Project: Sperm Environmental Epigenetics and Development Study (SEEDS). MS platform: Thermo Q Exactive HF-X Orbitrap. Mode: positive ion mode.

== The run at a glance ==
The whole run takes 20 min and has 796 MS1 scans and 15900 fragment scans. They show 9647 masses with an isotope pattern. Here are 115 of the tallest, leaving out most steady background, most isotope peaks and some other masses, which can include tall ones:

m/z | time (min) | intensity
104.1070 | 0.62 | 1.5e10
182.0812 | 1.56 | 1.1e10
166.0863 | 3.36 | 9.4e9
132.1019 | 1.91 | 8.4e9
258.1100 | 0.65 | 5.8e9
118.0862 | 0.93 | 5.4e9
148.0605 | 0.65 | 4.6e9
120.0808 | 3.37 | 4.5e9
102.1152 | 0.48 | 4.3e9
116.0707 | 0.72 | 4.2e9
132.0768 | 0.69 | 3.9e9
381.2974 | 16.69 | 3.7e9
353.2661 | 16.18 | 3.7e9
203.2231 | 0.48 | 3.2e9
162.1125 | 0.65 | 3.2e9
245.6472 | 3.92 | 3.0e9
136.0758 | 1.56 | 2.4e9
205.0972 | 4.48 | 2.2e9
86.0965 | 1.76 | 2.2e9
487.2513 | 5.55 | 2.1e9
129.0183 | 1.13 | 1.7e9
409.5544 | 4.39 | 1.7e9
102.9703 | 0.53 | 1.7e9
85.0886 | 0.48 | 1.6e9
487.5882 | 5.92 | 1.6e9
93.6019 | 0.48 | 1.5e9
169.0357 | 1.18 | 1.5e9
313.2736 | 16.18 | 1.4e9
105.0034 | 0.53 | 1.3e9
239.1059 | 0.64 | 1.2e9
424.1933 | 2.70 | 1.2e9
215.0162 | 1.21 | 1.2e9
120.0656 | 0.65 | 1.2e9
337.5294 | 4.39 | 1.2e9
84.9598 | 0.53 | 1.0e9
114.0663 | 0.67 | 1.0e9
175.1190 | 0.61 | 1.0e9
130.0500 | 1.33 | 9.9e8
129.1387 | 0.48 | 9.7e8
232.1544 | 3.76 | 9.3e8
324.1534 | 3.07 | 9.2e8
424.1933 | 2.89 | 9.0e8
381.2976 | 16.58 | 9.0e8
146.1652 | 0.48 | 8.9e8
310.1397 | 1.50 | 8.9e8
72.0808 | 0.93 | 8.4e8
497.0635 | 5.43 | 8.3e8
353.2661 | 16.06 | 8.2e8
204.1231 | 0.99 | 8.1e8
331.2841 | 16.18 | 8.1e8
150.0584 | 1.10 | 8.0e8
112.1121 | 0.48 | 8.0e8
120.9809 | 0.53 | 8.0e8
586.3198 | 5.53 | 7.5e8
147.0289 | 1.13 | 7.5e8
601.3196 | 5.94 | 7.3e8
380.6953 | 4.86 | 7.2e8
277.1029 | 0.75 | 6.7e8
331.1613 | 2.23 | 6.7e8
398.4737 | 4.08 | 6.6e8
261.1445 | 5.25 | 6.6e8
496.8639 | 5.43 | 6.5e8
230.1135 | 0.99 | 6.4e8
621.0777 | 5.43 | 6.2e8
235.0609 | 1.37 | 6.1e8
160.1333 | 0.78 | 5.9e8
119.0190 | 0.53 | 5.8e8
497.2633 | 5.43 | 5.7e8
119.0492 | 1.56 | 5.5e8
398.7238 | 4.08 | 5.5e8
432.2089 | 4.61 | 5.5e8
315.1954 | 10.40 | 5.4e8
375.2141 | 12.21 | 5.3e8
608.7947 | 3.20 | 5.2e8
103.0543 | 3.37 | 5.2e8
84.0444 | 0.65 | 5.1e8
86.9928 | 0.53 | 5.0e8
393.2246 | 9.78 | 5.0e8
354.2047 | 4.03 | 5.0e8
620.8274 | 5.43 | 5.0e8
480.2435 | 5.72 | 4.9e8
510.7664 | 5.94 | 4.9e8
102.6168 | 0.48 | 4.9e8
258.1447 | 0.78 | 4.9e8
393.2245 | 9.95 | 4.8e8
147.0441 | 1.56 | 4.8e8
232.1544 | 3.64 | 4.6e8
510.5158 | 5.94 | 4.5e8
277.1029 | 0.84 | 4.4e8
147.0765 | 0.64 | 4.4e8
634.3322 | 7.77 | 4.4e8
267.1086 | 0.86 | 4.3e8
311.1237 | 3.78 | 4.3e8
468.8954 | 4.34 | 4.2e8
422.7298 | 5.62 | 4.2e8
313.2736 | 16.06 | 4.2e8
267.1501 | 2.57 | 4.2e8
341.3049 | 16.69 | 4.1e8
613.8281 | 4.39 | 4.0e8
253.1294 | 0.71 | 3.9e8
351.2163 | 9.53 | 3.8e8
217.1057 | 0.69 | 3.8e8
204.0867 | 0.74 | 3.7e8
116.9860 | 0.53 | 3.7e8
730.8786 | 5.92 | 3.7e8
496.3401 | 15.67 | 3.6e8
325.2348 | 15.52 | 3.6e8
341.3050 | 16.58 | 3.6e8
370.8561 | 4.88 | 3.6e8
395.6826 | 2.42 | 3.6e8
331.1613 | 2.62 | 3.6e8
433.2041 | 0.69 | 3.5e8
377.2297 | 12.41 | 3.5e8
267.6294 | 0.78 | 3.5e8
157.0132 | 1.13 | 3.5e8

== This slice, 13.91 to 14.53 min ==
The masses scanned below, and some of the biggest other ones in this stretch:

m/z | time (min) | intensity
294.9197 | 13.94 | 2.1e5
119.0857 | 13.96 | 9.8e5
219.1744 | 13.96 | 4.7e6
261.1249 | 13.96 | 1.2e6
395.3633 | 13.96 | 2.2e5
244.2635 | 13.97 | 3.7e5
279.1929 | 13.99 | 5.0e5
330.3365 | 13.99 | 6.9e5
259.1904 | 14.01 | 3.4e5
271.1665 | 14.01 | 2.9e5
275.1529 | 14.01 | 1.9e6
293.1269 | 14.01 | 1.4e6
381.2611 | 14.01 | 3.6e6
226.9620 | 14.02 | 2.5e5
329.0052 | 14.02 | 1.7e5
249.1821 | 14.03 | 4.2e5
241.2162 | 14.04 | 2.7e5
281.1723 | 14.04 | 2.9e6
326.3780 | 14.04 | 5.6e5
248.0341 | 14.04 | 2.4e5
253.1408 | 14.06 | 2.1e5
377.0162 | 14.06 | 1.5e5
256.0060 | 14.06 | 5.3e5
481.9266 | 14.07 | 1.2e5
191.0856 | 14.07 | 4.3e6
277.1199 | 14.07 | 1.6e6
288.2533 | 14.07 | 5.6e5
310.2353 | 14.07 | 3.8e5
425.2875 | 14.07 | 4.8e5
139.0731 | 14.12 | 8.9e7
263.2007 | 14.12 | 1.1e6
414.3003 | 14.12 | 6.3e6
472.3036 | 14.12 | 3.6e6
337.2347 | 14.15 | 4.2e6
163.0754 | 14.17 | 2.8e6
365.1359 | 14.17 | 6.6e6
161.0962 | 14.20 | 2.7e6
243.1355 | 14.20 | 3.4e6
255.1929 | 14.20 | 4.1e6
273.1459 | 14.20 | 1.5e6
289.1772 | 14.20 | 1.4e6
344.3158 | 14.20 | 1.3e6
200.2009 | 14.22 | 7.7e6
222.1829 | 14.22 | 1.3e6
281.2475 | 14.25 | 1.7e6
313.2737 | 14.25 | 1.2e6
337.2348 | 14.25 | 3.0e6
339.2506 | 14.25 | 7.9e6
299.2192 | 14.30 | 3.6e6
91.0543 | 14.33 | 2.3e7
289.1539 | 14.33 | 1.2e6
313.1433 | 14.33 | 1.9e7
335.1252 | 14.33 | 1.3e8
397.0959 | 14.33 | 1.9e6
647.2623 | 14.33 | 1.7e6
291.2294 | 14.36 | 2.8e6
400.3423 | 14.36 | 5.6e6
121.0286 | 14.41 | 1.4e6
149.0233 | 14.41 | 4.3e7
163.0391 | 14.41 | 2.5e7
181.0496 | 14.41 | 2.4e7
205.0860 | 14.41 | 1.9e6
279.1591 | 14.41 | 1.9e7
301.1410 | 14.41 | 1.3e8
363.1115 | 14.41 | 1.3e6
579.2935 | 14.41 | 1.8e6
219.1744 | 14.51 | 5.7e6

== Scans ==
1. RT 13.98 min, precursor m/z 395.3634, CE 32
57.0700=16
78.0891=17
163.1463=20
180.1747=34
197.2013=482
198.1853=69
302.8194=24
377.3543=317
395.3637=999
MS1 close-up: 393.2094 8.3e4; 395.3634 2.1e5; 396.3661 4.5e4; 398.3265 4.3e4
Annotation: Tentative composition C24H47N2O2+. Estimated probability 0.78.
Fragment ions:
m/z 180.1747 C12H22N+
m/z 197.2013 C12H25N2+ (C12H22O2 lost)
m/z 198.1853 C12H24NO+ (C12H23NO lost)
m/z 377.3543 C24H45N2O+ (H2O lost)
m/z 395.3637 C24H47N2O2+ precursor

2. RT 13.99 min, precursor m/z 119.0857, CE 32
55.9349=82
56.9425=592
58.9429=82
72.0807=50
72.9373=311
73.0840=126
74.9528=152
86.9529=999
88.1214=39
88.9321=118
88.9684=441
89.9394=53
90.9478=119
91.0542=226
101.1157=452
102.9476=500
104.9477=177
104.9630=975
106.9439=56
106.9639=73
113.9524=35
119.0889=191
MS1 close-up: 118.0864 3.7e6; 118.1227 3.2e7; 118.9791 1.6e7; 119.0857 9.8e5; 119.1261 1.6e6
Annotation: Tentative composition C9H11+. May be an in-source fragment. Some main peaks are unassigned, so the spectrum may be mixed. The spectrum may be mixed.

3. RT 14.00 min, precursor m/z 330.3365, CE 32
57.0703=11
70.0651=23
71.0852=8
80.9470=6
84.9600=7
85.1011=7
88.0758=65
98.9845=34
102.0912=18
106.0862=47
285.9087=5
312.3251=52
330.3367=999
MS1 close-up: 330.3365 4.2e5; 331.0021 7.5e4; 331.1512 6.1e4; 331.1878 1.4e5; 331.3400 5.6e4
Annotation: Ion formula C20H44NO2+; adduct and structure open. Estimated probability 1.00.
Fragment ions:
m/z 57.0703 C4H9+
m/z 71.0852 C5H11+
m/z 85.1011 C6H13+
m/z 330.3367 C20H44NO2+ precursor

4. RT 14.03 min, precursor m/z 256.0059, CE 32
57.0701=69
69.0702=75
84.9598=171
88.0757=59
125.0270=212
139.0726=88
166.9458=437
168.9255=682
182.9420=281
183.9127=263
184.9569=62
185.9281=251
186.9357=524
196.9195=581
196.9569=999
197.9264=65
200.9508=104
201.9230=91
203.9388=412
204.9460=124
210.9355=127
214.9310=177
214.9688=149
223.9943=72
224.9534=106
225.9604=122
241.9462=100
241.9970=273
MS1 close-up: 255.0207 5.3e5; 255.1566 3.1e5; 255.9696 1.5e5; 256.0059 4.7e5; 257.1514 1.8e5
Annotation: Reads as inorganic or metal-containing ion. Estimated probability 0.80.

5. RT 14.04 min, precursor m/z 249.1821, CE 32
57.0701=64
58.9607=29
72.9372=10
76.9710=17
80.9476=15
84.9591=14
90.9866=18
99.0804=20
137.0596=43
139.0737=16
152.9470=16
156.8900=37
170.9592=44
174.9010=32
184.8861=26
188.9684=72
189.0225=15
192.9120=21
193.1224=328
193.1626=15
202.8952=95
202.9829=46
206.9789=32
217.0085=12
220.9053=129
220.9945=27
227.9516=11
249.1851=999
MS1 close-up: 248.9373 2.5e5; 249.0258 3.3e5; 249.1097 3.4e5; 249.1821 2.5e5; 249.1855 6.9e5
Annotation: Reads as inorganic or metal-containing ion. Estimated probability 0.80. The spectrum may be mixed.

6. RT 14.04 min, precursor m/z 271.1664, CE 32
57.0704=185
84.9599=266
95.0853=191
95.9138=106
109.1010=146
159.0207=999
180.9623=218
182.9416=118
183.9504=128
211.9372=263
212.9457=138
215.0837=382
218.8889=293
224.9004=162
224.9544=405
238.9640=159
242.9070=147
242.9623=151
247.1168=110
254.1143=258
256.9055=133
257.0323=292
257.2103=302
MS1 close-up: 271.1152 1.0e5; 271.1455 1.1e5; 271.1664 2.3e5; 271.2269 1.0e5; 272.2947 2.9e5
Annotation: Ion formula C16H24NaO2+; adduct and structure open. Another ion of the same compound would help confirm this. Some main peaks are unassigned, so the spectrum may be mixed. The spectrum may be mixed.

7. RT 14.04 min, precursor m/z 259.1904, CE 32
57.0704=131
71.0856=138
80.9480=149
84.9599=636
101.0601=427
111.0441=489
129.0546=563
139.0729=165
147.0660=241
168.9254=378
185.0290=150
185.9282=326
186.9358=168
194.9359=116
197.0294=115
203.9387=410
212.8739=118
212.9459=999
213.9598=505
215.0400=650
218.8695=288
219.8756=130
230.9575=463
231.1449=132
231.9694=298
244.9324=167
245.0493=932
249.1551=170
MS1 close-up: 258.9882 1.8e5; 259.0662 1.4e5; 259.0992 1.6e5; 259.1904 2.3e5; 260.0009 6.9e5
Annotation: Likely formula C14H26O4 ([M+H]+, ion C14H27O4+). Some main peaks are unassigned, so the spectrum may be mixed. The spectrum may be mixed.

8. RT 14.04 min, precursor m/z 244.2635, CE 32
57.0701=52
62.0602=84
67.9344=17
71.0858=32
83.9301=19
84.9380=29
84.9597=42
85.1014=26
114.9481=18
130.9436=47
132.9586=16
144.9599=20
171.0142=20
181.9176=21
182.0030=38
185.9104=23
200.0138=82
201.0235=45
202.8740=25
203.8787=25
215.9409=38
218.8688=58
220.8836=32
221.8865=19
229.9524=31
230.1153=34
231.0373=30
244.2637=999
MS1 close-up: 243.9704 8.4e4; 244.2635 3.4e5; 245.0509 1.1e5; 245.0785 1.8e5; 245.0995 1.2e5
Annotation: Likely formula C15H33NO ([M+H]+, ion C15H34NO+).

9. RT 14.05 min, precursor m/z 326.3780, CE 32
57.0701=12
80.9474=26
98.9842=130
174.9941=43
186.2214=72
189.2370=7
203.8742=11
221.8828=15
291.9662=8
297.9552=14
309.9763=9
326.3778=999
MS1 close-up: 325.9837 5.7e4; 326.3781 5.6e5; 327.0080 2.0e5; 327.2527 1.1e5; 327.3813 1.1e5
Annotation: Ion formula C22H48N+; adduct and structure open.

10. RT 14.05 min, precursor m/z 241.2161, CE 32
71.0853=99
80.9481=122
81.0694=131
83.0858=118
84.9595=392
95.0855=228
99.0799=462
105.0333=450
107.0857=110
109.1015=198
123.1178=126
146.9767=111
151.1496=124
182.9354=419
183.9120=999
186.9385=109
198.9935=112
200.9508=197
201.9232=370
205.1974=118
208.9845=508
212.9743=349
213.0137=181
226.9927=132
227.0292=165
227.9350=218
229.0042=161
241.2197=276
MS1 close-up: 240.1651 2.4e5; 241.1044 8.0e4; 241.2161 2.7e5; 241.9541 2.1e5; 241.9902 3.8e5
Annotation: Likely formula C15H28O2 ([M+H]+, ion C15H29O2+). Some main peaks are unassigned, so the spectrum may be mixed. The spectrum may be mixed.

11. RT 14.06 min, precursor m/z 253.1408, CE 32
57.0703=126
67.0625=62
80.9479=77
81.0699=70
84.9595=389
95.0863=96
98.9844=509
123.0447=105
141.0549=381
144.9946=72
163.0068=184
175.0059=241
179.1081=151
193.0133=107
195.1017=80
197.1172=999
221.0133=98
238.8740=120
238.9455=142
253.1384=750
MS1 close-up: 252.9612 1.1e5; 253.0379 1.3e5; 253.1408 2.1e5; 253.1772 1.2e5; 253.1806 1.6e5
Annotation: By mass alone: 81.0699 C6H9+, 57.0703 C4H9+. The spectrum may be mixed.

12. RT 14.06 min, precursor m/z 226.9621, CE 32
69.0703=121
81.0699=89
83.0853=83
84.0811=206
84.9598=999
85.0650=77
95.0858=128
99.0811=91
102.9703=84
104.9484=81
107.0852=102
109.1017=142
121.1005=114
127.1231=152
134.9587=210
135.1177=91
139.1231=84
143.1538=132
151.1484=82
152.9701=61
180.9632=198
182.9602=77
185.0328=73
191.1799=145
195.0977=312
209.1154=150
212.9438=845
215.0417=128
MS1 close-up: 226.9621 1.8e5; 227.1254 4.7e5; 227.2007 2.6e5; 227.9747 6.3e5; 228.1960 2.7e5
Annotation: Not annotated. The spectrum may be mixed.

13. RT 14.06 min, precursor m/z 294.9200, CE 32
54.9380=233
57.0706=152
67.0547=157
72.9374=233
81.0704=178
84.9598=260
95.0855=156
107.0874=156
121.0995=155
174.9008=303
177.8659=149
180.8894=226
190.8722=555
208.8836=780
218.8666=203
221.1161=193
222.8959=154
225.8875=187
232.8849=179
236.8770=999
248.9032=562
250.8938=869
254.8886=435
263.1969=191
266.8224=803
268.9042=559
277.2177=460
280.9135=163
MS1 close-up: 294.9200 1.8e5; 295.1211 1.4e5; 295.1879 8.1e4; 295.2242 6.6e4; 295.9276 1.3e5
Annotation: Reads as inorganic or metal-containing ion. Estimated probability 0.80. The spectrum may be mixed.

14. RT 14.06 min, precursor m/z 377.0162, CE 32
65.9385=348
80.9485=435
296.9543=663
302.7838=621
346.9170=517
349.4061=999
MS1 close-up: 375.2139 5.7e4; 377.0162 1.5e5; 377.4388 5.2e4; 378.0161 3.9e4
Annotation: Reads as inorganic or metal-containing ion. Estimated probability 0.65.

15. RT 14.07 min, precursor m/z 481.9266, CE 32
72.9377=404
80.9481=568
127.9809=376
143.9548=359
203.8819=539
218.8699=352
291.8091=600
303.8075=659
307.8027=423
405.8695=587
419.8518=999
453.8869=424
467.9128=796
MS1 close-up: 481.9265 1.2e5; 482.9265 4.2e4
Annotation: Reads as inorganic or metal-containing ion. Estimated probability 0.80.

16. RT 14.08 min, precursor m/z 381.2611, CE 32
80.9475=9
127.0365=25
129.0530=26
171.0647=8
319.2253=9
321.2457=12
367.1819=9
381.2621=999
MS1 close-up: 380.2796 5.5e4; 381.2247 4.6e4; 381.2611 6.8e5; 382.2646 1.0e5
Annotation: Likely formula C20H38O5 ([M+Na]+, ion C20H38NaO5+). Estimated probability 0.83.
Fragment ions:
m/z 127.0365 C4H8NaO3+
m/z 129.0530 C4H10NaO3+
m/z 171.0647 C8H11O4+
m/z 319.2253 C18H32NaO3+ (C2H6O2 lost)
m/z 381.2621 C20H38NaO5+ precursor

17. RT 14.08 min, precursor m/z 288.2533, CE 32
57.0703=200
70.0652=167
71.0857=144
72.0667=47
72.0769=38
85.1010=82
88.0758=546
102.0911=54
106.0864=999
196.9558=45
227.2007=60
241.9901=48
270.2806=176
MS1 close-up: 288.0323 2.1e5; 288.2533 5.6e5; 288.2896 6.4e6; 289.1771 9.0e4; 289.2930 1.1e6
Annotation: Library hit: Lauryl diethanolamide; C16H33NO3; [M+H]+; C(O)CN(CCO)C(=O)CCCCCCCCCCC. The spectrum does not place double bonds or branches.
Fragment ions:
m/z 57.0703 C4H9+
m/z 70.0652 C4H8N+
m/z 71.0857 C5H11+
m/z 85.1010 C6H13+
m/z 88.0758 C4H10NO+
m/z 106.0864 C4H12NO2+ (C12H22O lost)
m/z 227.2007 C14H27O2+ (C2H7NO lost)

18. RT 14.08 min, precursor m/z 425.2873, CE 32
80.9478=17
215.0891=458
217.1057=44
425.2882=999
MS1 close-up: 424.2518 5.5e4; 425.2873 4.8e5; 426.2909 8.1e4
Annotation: Tentative composition C22H42NaO6+. Estimated probability 0.52.
Fragment ions:
m/z 215.0891 C8H16NaO5+
m/z 217.1057 C8H18NaO5+
m/z 425.2882 C22H42NaO6+ precursor

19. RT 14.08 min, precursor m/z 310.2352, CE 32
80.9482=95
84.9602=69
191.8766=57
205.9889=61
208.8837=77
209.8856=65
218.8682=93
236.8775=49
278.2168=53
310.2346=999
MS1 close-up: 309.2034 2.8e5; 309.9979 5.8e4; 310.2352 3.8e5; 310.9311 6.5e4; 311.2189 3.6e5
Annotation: Appears at about the same time as scan 17, and the two masses fit one molecule, C16H33NO3, as [M+H]+ there and [M+Na]+ here. So this ion is probably C16H33NNaO3+.

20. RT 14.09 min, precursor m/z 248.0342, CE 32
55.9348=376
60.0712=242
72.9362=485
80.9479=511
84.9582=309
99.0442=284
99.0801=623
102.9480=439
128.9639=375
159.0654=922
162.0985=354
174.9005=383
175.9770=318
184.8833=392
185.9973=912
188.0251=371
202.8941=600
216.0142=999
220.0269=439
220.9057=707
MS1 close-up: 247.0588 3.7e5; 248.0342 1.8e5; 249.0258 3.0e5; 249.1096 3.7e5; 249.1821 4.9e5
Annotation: Reads as inorganic or metal-containing ion. Estimated probability 0.80. The spectrum may be mixed.

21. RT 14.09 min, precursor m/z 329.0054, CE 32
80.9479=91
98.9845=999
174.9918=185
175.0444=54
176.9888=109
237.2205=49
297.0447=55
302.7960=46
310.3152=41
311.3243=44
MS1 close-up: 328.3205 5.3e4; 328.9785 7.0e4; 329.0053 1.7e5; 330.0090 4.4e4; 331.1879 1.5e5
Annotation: Reads as inorganic or metal-containing ion. Estimated probability 0.80.

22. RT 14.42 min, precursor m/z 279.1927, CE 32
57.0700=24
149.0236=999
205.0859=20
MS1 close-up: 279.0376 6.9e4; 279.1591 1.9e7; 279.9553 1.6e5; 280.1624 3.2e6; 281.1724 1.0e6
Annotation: Ion formula C15H28NaO3+; adduct and structure open. Another ion of the same compound would help confirm this. The spectrum may be mixed.

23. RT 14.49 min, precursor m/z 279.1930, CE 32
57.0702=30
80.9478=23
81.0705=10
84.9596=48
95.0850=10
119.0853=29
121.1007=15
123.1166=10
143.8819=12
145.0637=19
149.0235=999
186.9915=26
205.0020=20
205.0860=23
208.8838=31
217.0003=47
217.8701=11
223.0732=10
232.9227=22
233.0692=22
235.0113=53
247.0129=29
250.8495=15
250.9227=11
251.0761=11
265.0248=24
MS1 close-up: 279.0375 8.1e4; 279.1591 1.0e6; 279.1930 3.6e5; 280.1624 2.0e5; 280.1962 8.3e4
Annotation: Ion formula C15H28NaO3+; adduct and structure open. Another ion of the same compound would help confirm this. The spectrum may be mixed.

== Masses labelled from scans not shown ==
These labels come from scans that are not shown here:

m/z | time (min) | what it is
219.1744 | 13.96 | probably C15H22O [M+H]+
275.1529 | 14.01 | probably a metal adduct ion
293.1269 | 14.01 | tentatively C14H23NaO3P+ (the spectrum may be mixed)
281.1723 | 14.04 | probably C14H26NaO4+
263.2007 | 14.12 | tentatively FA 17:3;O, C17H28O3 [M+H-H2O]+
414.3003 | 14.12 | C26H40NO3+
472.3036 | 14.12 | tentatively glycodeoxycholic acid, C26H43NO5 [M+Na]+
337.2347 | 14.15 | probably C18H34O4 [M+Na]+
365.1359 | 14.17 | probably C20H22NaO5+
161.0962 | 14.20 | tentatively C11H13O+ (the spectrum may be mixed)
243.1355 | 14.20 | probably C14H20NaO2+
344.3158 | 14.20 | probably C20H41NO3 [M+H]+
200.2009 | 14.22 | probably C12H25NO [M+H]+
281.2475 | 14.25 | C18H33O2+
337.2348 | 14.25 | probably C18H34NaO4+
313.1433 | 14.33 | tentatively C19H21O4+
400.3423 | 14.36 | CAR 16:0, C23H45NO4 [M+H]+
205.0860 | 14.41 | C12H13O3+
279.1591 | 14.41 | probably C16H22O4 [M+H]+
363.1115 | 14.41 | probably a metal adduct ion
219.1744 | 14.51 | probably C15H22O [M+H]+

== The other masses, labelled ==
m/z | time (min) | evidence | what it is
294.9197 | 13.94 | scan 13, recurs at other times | probably an inorganic or metal-containing ion (perhaps background, or a peak's tail)
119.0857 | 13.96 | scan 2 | tentatively C9H11+ (the spectrum may be mixed)
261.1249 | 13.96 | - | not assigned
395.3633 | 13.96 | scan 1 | tentatively C24H47N2O2+
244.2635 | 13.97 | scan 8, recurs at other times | probably C15H33NO [M+H]+ (perhaps background, or a peak's tail)
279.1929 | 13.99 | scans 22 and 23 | probably C15H28NaO3+ (the spectrum may be mixed)
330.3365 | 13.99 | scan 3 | C20H44NO2+
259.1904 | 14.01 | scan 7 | probably C14H26O4 [M+H]+ (the spectrum may be mixed)
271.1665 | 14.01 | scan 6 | probably C16H24NaO2+ (the spectrum may be mixed)
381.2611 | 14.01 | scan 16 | probably C20H38O5 [M+Na]+
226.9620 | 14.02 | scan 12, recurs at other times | not assigned (perhaps background, or a peak's tail)
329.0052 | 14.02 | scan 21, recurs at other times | probably an inorganic or metal-containing ion (perhaps background, or a peak's tail)
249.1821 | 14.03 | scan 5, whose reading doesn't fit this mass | not assigned
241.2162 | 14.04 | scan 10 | probably C15H28O2 [M+H]+ (the spectrum may be mixed)
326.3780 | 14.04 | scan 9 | probably C22H48N+
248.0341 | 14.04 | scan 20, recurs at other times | probably an inorganic or metal-containing ion (perhaps background, or a peak's tail)
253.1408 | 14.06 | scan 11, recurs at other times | not assigned (perhaps background, or a peak's tail)
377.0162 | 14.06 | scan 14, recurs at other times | probably an inorganic or metal-containing ion (perhaps background, or a peak's tail)
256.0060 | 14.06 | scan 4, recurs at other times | probably an inorganic or metal-containing ion (perhaps background, or a peak's tail)
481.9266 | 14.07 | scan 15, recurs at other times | probably an inorganic or metal-containing ion (perhaps background, or a peak's tail)
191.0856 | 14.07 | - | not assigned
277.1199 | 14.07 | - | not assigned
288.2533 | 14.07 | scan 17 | putatively Lauryl diethanolamide or an isomer, C16H33NO3 [M+H]+, usually a lab contaminant
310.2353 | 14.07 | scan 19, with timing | probably [M+Na]+ of the molecule that gives 288.2533 (putatively Lauryl diethanolamide or an isomer), usually a lab contaminant
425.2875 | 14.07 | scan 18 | tentatively C22H42NaO6+
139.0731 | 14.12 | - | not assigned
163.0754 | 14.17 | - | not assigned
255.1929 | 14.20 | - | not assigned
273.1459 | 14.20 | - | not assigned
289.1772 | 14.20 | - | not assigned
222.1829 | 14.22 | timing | probably [M+Na]+ of the molecule that gives 200.2009 (C12H25NO)
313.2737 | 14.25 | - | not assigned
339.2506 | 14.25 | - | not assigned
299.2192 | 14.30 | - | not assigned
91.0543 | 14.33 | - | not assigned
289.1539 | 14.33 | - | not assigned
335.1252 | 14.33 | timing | probably [M+Na]+ of the molecule that gives 313.1433 (tentatively C19H20O4)
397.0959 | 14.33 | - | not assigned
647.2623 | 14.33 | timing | probably [2M+Na]+ of the molecule that gives 313.1433 (tentatively C19H20O4)
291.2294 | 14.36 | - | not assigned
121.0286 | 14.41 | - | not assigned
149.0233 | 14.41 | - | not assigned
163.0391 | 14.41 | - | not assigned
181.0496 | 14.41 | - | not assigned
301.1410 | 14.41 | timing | probably [M+Na]+ of the molecule that gives 279.1591 (C16H22O4)
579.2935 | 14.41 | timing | probably [2M+Na]+ of the molecule that gives 279.1591 (C16H22O4)

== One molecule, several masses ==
- At 14.07 min, 2 masses probably come from one molecule, putatively Lauryl diethanolamide or an isomer (C16H33NO3), usually a lab contaminant: 288.2533 [M+H]+ and 310.2353 [M+Na]+.
- At 14.22 min, 2 masses probably come from one molecule, C12H25NO: 200.2009 [M+H]+ and 222.1829 [M+Na]+.
- At 14.33 min, 3 masses probably come from one molecule, C19H20O4: 313.1433 [M+H]+, 335.1252 [M+Na]+ and 647.2623 [2M+Na]+.
- At 14.41 min, 3 masses probably come from one molecule, C16H22O4: 279.1591 [M+H]+, 301.1410 [M+Na]+ and 579.2935 [2M+Na]+.